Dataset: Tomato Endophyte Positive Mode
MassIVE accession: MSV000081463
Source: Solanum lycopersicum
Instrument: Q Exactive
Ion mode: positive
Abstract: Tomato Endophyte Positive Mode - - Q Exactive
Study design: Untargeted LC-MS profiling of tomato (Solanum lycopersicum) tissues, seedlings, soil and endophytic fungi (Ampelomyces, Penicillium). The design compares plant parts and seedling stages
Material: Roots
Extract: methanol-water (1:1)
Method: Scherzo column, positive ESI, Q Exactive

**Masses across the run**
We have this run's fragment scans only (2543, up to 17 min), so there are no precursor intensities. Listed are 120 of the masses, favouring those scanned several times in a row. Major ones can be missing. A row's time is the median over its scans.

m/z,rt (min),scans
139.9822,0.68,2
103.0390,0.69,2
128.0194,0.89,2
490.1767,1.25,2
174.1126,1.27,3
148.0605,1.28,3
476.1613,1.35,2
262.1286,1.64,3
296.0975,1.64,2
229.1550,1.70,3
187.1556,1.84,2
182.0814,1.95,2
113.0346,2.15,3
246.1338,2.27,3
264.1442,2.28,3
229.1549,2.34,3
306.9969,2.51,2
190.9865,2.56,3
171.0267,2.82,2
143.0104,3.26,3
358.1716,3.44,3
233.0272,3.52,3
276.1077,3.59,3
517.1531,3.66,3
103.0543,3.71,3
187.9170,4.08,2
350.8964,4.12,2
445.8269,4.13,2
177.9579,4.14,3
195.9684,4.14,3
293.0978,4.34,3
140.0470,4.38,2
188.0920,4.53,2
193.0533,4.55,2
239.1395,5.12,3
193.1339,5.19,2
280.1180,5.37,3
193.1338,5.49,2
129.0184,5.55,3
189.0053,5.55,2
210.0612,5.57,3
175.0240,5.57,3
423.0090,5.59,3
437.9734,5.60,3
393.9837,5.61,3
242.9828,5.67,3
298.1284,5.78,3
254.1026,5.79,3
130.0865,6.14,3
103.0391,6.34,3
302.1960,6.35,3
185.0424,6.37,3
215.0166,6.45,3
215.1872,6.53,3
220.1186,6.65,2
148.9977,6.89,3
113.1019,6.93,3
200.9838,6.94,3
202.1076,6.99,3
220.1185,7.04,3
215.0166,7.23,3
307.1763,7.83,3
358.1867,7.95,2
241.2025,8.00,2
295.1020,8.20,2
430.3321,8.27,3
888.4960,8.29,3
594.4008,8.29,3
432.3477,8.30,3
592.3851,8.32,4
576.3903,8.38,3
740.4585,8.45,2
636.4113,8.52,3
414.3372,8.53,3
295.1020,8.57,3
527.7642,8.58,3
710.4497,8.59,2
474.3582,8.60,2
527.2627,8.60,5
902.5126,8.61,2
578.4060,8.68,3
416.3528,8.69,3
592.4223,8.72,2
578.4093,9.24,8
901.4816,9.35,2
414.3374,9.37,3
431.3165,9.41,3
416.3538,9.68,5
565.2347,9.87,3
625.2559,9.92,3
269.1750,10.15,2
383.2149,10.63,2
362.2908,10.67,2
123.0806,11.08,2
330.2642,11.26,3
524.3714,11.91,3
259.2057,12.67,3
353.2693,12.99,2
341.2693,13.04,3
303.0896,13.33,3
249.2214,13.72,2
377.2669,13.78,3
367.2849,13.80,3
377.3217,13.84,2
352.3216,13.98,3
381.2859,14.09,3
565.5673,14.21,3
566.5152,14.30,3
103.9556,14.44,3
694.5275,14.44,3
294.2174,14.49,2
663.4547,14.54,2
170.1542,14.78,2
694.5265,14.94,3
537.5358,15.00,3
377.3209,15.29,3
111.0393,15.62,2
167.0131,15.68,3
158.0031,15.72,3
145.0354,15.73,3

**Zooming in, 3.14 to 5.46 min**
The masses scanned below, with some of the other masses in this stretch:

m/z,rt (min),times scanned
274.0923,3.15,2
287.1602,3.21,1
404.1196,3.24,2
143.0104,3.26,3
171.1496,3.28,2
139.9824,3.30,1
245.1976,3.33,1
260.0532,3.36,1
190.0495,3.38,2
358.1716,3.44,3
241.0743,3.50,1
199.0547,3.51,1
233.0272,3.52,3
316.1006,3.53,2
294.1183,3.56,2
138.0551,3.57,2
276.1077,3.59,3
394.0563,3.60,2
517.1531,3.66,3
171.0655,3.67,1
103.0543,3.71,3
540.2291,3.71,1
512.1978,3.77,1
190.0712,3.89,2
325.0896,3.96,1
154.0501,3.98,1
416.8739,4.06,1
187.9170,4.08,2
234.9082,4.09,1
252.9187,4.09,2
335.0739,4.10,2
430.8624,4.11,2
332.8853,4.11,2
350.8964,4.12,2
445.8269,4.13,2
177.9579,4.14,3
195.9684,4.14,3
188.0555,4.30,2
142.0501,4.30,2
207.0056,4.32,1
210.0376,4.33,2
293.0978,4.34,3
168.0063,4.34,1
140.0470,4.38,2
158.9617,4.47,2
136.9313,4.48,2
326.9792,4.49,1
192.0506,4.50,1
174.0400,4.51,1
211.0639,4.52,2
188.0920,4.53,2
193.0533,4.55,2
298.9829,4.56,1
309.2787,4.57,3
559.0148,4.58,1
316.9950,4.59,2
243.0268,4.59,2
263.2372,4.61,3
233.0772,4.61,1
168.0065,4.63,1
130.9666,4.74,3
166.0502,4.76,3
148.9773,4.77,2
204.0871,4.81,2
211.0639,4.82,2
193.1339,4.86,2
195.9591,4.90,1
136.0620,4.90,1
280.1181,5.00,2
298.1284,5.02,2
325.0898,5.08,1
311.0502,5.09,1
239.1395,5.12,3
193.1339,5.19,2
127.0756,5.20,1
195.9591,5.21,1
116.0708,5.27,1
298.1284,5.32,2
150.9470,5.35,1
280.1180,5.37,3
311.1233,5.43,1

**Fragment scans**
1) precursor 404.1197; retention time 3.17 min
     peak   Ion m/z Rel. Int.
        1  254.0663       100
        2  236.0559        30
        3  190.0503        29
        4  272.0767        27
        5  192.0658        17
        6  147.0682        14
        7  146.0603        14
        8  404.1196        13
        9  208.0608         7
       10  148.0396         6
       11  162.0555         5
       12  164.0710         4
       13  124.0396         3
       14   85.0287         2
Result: Best ion formula, uncertain: C16H22NO11+.
Peak assignments:
  404.1196 = C16H22NO11+ (precursor)
  272.0767 = C11H14NO7+ (loss of C5H8O4)
  254.0663 = C11H12NO6+ (loss of C5H10O5)
  236.0559 = C11H10NO5+ (loss of C5H12O6)
  208.0608 = C10H10NO4+ (loss of C6H12O7)
  192.0658 = C10H10NO3+
  190.0503 = C10H8NO3+
  162.0555 = C9H8NO2+
  148.0396 = C8H6NO2+
  147.0682 = C9H9NO+•
  146.0603 = C9H8NO+

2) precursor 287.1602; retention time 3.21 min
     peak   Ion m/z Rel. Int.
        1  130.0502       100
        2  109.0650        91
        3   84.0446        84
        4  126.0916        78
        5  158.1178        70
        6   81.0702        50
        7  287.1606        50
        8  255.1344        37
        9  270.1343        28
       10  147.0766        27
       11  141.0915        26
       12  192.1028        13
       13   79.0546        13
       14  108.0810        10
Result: Ion C13H23N2O5+, likely [M+H]+ of C13H22N2O5; structure open. Likely class: Carboxylic acids and derivatives.
Peak assignments:
  287.1606 = C13H23N2O5+ (precursor)
  270.1343 = C13H20NO5+ (loss of NH3)
  255.1344 = C12H19N2O4+ (loss of CH4O)
  192.1028 = C11H14NO2+
  158.1178 = C8H16NO2+ (loss of C5H7NO3)
  147.0766 = C5H11N2O3+ (loss of C8H12O2)
  141.0915 = C8H13O2+ (loss of C5H10N2O3)
  130.0502 = C5H8NO3+ (loss of C8H15NO2)
  126.0916 = C7H12NO+ (loss of C6H11NO4)
  109.0650 = C7H9O+ (loss of C6H14N2O4)
  108.0810 = C7H10N+ (loss of C6H13NO5)
  84.0446 = C4H6NO+
  81.0702 = C6H9+
  79.0546 = C6H7+

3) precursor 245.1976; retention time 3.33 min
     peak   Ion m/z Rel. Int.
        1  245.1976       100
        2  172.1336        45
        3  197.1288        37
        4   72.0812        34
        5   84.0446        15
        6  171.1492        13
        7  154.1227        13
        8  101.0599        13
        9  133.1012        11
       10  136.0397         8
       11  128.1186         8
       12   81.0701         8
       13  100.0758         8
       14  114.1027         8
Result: Best ion formula, uncertain: C11H25N4O2+.
Peak assignments:
  245.1976 = C11H25N4O2+ (precursor)
  172.1336 = C9H18NO2+ (loss of C2H7N3)
  171.1492 = C9H19N2O+ (loss of C2H6N2O)
  154.1227 = C9H16NO+ (loss of C2H9N3O)
  128.1186 = C6H14N3+ (loss of C5H11NO2)
  114.1027 = C5H12N3+ (loss of C6H13NO2)
  101.0599 = C5H9O2+ (loss of C6H16N4)
  100.0758 = C5H10NO+ (loss of C6H15N3O)
  84.0446 = C4H6NO+ (loss of C7H19N3O)
  81.0701 = C6H9+ (loss of C5H16N4O2)
  72.0812 = C4H10N+ (loss of C7H15N3O2)

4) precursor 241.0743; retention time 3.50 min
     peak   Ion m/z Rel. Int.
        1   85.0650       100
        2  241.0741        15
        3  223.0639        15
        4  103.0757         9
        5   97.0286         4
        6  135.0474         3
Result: Ion C8H17O6S+, likely [M+H]+ of C8H16O6S; structure open.
Peak assignments:
  241.0741 = C8H17O6S+ (precursor)
  223.0639 = C8H15O5S+ (loss of H2O)
  103.0757 = C5H11O2+ (loss of C3H6O4S)
  85.0650 = C5H9O+ (loss of C3H8O5S)

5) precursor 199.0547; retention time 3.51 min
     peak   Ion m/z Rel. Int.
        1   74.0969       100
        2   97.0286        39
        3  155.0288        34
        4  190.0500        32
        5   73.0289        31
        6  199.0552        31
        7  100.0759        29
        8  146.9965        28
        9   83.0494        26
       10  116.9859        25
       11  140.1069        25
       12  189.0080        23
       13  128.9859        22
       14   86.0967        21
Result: By mass alone: 100.0759 C5H10NO+, 97.0286 C5H5O2+, 83.0494 C5H7O+, 73.0289 C3H5O2+.

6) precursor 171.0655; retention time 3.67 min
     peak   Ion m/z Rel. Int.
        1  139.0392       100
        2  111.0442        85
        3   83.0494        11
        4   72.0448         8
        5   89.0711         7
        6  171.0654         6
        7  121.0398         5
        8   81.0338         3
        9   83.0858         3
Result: Ion C8H11O4+, likely [M+H]+ of C8H10O4; structure open.
Peak assignments:
  171.0654 = C8H11O4+ (precursor)
  139.0392 = C7H7O3+ (loss of CH4O)
  111.0442 = C6H7O2+ (loss of C2H4O2)
  83.0494 = C5H7O+ (loss of C3H4O3)

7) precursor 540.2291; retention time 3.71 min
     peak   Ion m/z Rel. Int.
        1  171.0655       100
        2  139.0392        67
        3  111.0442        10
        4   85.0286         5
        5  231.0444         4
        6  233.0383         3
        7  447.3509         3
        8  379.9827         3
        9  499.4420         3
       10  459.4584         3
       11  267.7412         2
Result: Ion C22H38NO14+, likely [M+NH4]+ of C22H34O14; structure open.
Peak assignments:
  171.0655 = C8H11O4+
  139.0392 = C7H7O3+
  111.0442 = C6H7O2+
  85.0286 = C4H5O2+

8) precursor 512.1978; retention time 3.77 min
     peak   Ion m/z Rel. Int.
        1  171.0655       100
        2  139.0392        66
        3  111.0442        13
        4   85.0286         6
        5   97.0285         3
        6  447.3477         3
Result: Ion C20H34NO14+, likely [M+NH4]+ of C20H30O14; structure open. Likely class: Organooxygen compounds.
Peak assignments:
  171.0655 = C8H11O4+
  139.0392 = C7H7O3+
  111.0442 = C6H7O2+
  85.0286 = C4H5O2+

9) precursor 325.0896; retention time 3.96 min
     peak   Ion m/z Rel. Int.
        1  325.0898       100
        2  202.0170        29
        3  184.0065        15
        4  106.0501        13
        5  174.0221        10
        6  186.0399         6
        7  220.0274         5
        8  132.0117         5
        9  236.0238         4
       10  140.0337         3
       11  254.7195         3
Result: By mass alone: 140.0337 C6H6NO3+, 106.0501 C3H8NO3+.

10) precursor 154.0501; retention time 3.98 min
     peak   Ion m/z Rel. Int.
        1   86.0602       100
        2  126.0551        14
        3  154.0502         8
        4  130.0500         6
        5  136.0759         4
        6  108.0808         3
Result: Composition C7H8NO3+; not identified further. Possibly formed in the source.
Peak assignments:
  154.0502 = C7H8NO3+ (precursor)
  126.0551 = C6H8NO2+ (loss of CO)

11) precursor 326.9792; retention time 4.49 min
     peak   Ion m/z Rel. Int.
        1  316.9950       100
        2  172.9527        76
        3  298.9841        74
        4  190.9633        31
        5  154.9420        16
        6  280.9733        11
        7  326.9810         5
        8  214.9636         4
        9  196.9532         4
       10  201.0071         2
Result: Likely inorganic or metal-containing ion.

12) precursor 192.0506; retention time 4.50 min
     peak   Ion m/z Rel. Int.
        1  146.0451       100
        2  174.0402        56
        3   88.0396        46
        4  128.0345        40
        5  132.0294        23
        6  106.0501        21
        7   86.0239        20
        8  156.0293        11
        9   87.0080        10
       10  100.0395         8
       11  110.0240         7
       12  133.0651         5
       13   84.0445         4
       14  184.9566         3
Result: Ion C6H10NO6+, likely [M+H]+ of C6H9NO6; structure open. Likely class: Carboxylic acids and derivatives.
Structure candidates for C6H9NO6 [M+H]+, most likely first:
  2-amino-3-(2-carboxyacetyl)oxypropanoic acid, NC(COC(=O)CC(=O)O)C(=O)O, p=23%
  O=C(O)CC(=O)NC(CO)C(=O)O (in silico), p=9%
  not listed, p=68%
Peak assignments:
  174.0402 = C6H8NO5+ (loss of H2O)
  156.0293 = C6H6NO4+ (loss of 2 H2O)
  146.0451 = C5H8NO4+ (loss of CH2O2)
  132.0294 = C4H6NO4+ (loss of C2H4O2)
  128.0345 = C5H6NO3+ (loss of CH2O2 + H2O)
  110.0240 = C5H4NO2+
  106.0501 = C3H8NO3+ (loss of C3H2O3)
  100.0395 = C4H6NO2+ (loss of C2H4O4)
  88.0396 = C3H6NO2+ (loss of C3H4O4)
  87.0080 = C3H3O3+ (loss of C3H7NO3)
  86.0239 = C3H4NO2+ (loss of C3H6O4)
  84.0445 = C4H6NO+ (loss of C2H4O5)

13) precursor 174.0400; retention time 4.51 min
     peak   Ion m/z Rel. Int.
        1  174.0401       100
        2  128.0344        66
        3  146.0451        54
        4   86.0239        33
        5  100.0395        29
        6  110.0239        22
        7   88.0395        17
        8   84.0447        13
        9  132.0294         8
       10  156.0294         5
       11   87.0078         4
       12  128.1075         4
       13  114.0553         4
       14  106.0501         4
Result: Appears at about the same time as scan 12, and the two masses fit one molecule, C6H9NO6, as [M+H]+ there and [M+H-H2O]+ here. So this ion is probably C6H8NO5+.
Peak assignments:
  174.0401 = C6H8NO5+ (precursor)
  156.0294 = C6H6NO4+ (loss of H2O)
  146.0451 = C5H8NO4+ (loss of CO)
  132.0294 = C4H6NO4+ (loss of C2H2O)
  128.0344 = C5H6NO3+ (loss of CH2O2)
  110.0239 = C5H4NO2+ (loss of CH2O2 + H2O)
  100.0395 = C4H6NO2+ (loss of C2H2O3)
  88.0395 = C3H6NO2+ (loss of C3H2O3)
  87.0078 = C3H3O3+ (loss of C3H5NO2)
  86.0239 = C3H4NO2+ (loss of C3H4O3)
  84.0447 = C4H6NO+ (loss of C2H2O4)

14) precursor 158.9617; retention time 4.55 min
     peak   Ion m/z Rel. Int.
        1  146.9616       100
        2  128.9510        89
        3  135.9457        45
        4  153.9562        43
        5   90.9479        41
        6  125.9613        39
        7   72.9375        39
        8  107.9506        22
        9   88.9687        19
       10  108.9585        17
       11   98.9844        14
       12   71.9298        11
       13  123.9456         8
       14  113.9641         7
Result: Likely salt cluster ion.

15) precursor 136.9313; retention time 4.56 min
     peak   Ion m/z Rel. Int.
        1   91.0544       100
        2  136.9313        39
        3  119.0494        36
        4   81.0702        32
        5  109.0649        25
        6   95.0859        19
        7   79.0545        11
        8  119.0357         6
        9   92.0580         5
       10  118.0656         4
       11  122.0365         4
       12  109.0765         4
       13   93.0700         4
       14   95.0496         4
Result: Not annotated.

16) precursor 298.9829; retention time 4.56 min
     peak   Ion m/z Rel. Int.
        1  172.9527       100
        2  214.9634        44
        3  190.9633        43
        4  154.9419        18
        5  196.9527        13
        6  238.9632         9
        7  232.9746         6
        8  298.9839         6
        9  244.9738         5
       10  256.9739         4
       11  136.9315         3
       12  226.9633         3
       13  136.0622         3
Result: Likely inorganic or metal-containing ion.

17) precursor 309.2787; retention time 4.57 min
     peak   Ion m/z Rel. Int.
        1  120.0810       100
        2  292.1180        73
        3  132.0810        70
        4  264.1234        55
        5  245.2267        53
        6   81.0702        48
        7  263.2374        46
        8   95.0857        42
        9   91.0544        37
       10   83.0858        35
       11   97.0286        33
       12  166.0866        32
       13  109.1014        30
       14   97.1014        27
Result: Neutral losses: C2H6O to 263.2374. By mass alone: 109.1014 C8H13+, 97.1014 C7H13+, 97.0286 C5H5O2+, 95.0857 C7H11+, 91.0544 C7H7+, 83.0858 C6H11+, 81.0702 C6H9+.

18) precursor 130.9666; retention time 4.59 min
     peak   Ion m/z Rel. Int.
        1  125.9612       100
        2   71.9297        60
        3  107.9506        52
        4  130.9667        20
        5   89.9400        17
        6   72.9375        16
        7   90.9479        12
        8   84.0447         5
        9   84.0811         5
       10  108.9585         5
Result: Likely inorganic or metal-containing ion.

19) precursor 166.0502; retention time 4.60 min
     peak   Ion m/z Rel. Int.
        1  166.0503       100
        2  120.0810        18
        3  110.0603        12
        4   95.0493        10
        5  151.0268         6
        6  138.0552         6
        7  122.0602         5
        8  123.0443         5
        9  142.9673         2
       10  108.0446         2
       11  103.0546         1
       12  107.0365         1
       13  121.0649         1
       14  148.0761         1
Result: Ion C8H8NO3+, likely [M+H]+ of C8H7NO3; structure open.
Structure candidates for C8H7NO3 [M+H]+, most likely first:
  Coixol, COc1ccc2nc(O)oc2c1, p=46%
  5-methoxy-3H-1,3-benzoxazol-2-one, COc1ccc2oc(=O)[nH]c2c1, p=11%
  not listed, p=43%
Peak assignments:
  166.0503 = C8H8NO3+ (precursor)
  151.0268 = C7H5NO3+•
  138.0552 = C7H8NO2+ (loss of CO)
  123.0443 = C7H7O2+ (loss of HNCO)
  122.0602 = C7H8NO+ (loss of CO2)
  110.0603 = C6H8NO+ (loss of C2O2)
  108.0446 = C6H6NO+ (loss of C2H2O2)
  95.0493 = C6H7O+ (loss of C2HNO2)

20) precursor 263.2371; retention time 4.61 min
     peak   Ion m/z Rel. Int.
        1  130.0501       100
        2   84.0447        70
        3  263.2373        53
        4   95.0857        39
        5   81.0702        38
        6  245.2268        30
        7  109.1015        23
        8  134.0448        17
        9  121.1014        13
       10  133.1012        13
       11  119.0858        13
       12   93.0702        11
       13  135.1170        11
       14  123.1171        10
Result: Composition C18H31O+; not identified further.
Peak assignments:
  263.2373 = C18H31O+ (precursor)
  245.2268 = C18H29+ (loss of H2O)
  135.1170 = C10H15+ (loss of C8H16O)
  133.1012 = C10H13+ (loss of C8H18O)
  123.1171 = C9H15+ (loss of C9H16O)
  121.1014 = C9H13+ (loss of C9H18O)
  119.0858 = C9H11+ (loss of C9H20O)
  109.1015 = C8H13+ (loss of C10H18O)
  95.0857 = C7H11+ (loss of C11H20O)
  93.0702 = C7H9+ (loss of C11H22O)
  81.0702 = C6H9+ (loss of C12H22O)

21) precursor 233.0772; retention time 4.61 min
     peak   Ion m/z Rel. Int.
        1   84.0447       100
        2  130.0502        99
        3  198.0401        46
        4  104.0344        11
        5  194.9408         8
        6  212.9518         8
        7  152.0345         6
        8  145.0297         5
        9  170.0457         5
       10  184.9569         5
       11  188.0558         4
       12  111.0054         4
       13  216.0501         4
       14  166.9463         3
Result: Ion C8H13N2O6+, likely [M+H]+ of C8H12N2O6; structure open. Likely class: Carboxylic acids and derivatives.
Structure candidates for C8H12N2O6 [M+H]+, most likely first:
  5-amino-2-[(2-carboxyacetyl)amino]-5-oxopentanoic acid, NC(=O)CCC(NC(=O)CC(=O)O)C(=O)O (in silico), p=19%
  not listed, p=81%
Peak assignments:
  216.0501 = C8H10NO6+ (loss of NH3)
  198.0401 = C8H8NO5+ (loss of H2O + NH3)
  188.0558 = C7H10NO5+ (loss of CH3NO)
  170.0457 = C7H8NO4+ (loss of CH5NO2)
  152.0345 = C7H6NO3+
  130.0502 = C5H8NO3+ (loss of C3H5NO3)
  104.0344 = C3H6NO3+ (loss of C5H7NO3)
  84.0447 = C4H6NO+ (loss of C4H7NO5)

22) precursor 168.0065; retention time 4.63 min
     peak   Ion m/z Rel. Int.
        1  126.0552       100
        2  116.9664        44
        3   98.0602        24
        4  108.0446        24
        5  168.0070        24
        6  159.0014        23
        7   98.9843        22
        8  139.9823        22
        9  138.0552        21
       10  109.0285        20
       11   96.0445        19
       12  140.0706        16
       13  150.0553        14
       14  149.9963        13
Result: Neutral losses: H2O to 149.9963.

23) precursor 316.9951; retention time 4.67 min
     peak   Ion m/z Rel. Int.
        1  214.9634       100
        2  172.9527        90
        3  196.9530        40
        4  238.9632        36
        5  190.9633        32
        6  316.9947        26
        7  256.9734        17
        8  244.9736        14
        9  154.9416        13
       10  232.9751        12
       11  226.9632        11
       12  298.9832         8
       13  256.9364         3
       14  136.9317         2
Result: Likely inorganic or metal-containing ion.

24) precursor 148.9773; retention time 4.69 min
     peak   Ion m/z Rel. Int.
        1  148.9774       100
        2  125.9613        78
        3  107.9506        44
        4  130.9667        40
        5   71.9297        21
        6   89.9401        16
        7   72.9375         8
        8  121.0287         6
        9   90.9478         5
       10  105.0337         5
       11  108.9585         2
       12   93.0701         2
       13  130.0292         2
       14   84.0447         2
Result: Probably not a sample metabolite as such: iron adduct ion, FeC2H7NO3+.

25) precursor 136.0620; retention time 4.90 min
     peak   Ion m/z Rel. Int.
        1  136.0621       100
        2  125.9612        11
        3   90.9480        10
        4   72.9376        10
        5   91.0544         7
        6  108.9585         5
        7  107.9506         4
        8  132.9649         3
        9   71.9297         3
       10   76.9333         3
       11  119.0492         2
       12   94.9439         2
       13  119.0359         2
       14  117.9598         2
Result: Best ion formula, uncertain: C5H6N5+.

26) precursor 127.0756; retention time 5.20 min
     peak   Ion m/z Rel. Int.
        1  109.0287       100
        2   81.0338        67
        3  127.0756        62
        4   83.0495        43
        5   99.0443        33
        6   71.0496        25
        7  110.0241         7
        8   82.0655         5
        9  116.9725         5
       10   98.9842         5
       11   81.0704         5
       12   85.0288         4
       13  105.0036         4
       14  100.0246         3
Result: Ion C7H11O2+, likely [M+H]+ of C7H10O2; structure open.
Structure candidates for C7H10O2 [M+H]+, most likely first:
  2-(Ethoxymethyl)furan, CCOCc1ccco1, p=30%
  6-heptynoic acid, C#CCCCCC(=O)O, p=8%
  3-propylcyclobutane-1,2-dione, CCCC1CC(=O)C1=O, p=3%
  not listed, p=59%
Peak assignments:
  127.0756 = C7H11O2+ (precursor)
  99.0443 = C5H7O2+ (loss of C2H4)
  85.0288 = C4H5O2+ (loss of C3H6)
  83.0495 = C5H7O+ (loss of C2H4O)
  81.0704 = C6H9+ (loss of CH2O2)
  81.0338 = C5H5O+ (loss of C2H6O)
  71.0496 = C4H7O+ (loss of C3H4O)

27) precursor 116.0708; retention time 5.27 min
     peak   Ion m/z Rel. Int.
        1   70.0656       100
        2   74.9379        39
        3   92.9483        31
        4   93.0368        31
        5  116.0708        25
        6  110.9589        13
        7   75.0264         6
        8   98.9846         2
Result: Ion C5H10NO2+, likely [M+H]+ of C5H9NO2; structure open.

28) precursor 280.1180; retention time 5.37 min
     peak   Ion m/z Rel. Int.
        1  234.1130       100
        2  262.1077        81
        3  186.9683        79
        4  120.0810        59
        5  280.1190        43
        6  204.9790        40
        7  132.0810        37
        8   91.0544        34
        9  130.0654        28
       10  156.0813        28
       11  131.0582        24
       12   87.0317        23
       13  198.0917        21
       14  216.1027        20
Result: Best ion formula, uncertain: C14H18NO5+. Likely class: Carboxylic acids and derivatives.
Peak assignments:
  280.1190 = C14H18NO5+ (precursor)
  262.1077 = C14H16NO4+ (loss of H2O)
  234.1130 = C13H16NO3+ (loss of CH2O2)
  216.1027 = C13H14NO2+ (loss of CH2O2 + H2O)
  198.0917 = C13H12NO+
  156.0813 = C11H10N+ (loss of C3H8O5)
  132.0810 = C9H10N+ (loss of C5H8O5)
  130.0654 = C9H8N+ (loss of C5H10O5)
  120.0810 = C8H10N+ (loss of C6H8O5)
  91.0544 = C7H7+ (loss of C7H11NO5)

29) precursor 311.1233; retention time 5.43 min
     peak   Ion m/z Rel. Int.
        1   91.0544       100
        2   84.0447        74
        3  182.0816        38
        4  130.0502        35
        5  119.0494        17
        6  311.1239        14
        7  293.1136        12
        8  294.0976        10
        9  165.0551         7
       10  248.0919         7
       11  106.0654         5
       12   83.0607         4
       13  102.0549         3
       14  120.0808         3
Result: Ion C14H19N2O6+, likely [M+H]+ of C14H18N2O6; structure open. Likely class: Carboxylic acids and derivatives.
Peak assignments:
  311.1239 = C14H19N2O6+ (precursor)
  294.0976 = C14H16NO6+ (loss of NH3)
  293.1136 = C14H17N2O5+ (loss of H2O)
  248.0919 = C13H14NO4+ (loss of CH5NO2)
  182.0816 = C9H12NO3+ (loss of C5H7NO3)
  165.0551 = C9H9O3+ (loss of C5H10N2O3)
  130.0502 = C5H8NO3+ (loss of C9H11NO3)
  119.0494 = C8H7O+ (loss of C6H12N2O5)
  106.0654 = C7H8N+
  91.0544 = C7H7+
  84.0447 = C4H6NO+

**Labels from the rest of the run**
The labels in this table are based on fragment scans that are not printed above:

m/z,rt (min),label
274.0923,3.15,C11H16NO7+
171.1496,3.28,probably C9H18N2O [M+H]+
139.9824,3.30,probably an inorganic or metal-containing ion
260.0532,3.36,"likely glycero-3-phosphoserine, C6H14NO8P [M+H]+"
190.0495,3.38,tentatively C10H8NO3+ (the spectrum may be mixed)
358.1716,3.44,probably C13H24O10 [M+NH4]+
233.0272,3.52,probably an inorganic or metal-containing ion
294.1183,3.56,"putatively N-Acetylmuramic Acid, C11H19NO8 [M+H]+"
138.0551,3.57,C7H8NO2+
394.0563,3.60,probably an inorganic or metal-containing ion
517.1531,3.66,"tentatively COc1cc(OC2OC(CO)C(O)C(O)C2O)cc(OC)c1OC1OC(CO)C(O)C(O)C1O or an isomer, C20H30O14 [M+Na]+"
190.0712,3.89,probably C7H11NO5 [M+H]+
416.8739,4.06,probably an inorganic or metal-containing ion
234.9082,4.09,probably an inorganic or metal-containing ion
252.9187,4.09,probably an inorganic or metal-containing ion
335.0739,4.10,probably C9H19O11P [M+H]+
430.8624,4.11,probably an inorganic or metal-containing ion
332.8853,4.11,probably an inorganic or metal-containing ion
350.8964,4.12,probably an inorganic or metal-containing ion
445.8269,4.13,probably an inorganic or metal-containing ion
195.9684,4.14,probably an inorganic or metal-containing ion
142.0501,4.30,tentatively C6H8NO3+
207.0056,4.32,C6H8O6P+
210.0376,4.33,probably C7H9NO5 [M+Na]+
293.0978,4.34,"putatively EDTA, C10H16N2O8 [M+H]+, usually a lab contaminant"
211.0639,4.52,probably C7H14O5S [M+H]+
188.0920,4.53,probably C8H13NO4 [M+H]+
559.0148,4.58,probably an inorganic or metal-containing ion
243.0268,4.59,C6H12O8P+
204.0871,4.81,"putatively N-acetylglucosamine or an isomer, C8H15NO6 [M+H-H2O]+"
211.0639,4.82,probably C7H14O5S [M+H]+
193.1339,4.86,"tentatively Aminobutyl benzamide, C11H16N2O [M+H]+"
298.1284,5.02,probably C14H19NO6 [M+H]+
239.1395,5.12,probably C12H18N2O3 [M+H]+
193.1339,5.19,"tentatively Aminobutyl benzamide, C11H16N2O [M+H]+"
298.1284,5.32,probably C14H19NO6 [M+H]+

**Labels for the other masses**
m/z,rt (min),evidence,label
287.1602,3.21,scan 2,probably C13H22N2O5 [M+H]+
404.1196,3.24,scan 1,tentatively C16H22NO11+
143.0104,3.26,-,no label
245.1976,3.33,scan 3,tentatively C11H25N4O2+
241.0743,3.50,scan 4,probably C8H16O6S [M+H]+
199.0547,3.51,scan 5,no label
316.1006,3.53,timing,probably [M+Na]+ of the molecule that gives 294.1183 (putatively N-Acetylmuramic Acid)
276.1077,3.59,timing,probably [M+H-H2O]+ of the molecule that gives 294.1183 (putatively N-Acetylmuramic Acid)
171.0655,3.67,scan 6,probably C8H10O4 [M+H]+
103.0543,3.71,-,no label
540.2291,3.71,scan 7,probably C22H34O14 [M+NH4]+
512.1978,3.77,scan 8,probably C20H30O14 [M+NH4]+
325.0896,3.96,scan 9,no label
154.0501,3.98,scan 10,C7H8NO3+
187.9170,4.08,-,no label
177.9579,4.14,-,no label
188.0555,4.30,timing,probably [M+H]+ of the molecule that gives 210.0376 (C7H9NO5)
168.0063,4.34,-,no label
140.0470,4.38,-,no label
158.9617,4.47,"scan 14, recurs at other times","probably a salt cluster ion (perhaps background, or a peak's tail)"
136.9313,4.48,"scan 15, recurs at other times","no label (perhaps background, or a peak's tail)"
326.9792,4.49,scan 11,probably an inorganic or metal-containing ion
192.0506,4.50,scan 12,probably C6H9NO6 [M+H]+
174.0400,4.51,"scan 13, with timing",probably [M+H-H2O]+ of the molecule that gives 192.0506 (C6H9NO6)
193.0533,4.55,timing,probably [M+H-H2O]+ of the molecule that gives 211.0639 (C7H14O5S)
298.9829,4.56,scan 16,probably an inorganic or metal-containing ion
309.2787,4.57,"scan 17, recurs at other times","no label (perhaps background, or a peak's tail)"
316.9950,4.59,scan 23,probably an inorganic or metal-containing ion
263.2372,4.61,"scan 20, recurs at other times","C18H31O+ (perhaps background, or a peak's tail)"
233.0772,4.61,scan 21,probably C8H12N2O6 [M+H]+
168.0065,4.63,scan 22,no label
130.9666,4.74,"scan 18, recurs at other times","probably an inorganic or metal-containing ion (perhaps background, or a peak's tail)"
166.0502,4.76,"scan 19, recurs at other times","probably C8H7NO3 [M+H]+ (perhaps background, or a peak's tail)"
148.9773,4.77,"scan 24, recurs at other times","probably an iron adduct ion (perhaps background, or a peak's tail)"
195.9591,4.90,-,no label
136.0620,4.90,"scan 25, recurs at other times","tentatively C5H6N5+ (perhaps background, or a peak's tail)"
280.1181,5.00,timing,probably [M+H-H2O]+ of the molecule that gives 298.1284 (C14H19NO6)
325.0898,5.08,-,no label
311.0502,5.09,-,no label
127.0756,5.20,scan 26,probably C7H10O2 [M+H]+
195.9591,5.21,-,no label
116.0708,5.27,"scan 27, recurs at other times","probably C5H9NO2 [M+H]+ (perhaps background, or a peak's tail)"
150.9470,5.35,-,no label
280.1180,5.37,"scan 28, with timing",probably [M+H-H2O]+ of the molecule that gives 298.1284 (C14H19NO6)
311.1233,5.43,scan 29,probably C14H18N2O6 [M+H]+

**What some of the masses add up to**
- At 3.56 min, 3 masses probably come from one molecule, putatively N-Acetylmuramic Acid (C11H19NO8): 294.1183 [M+H]+, 316.1006 [M+Na]+ and 276.1077 [M+H-H2O]+.
- At 4.33 min, 2 masses probably come from one molecule, C7H9NO5: 210.0376 [M+Na]+ and 188.0555 [M+H]+.
- At 4.50 min, 2 masses probably come from one molecule, C6H9NO6: 192.0506 [M+H]+ and 174.0400 [M+H-H2O]+.
- At 4.52 min, 2 masses probably come from one molecule, C7H14O5S: 211.0639 [M+H]+ and 193.0533 [M+H-H2O]+.
- At 5.02 min, 2 masses probably come from one molecule, C14H19NO6: 298.1284 [M+H]+ and 280.1181 [M+H-H2O]+.
- At 5.32 min, 2 masses probably come from one molecule, C14H19NO6: 298.1284 [M+H]+ and 280.1180 [M+H-H2O]+.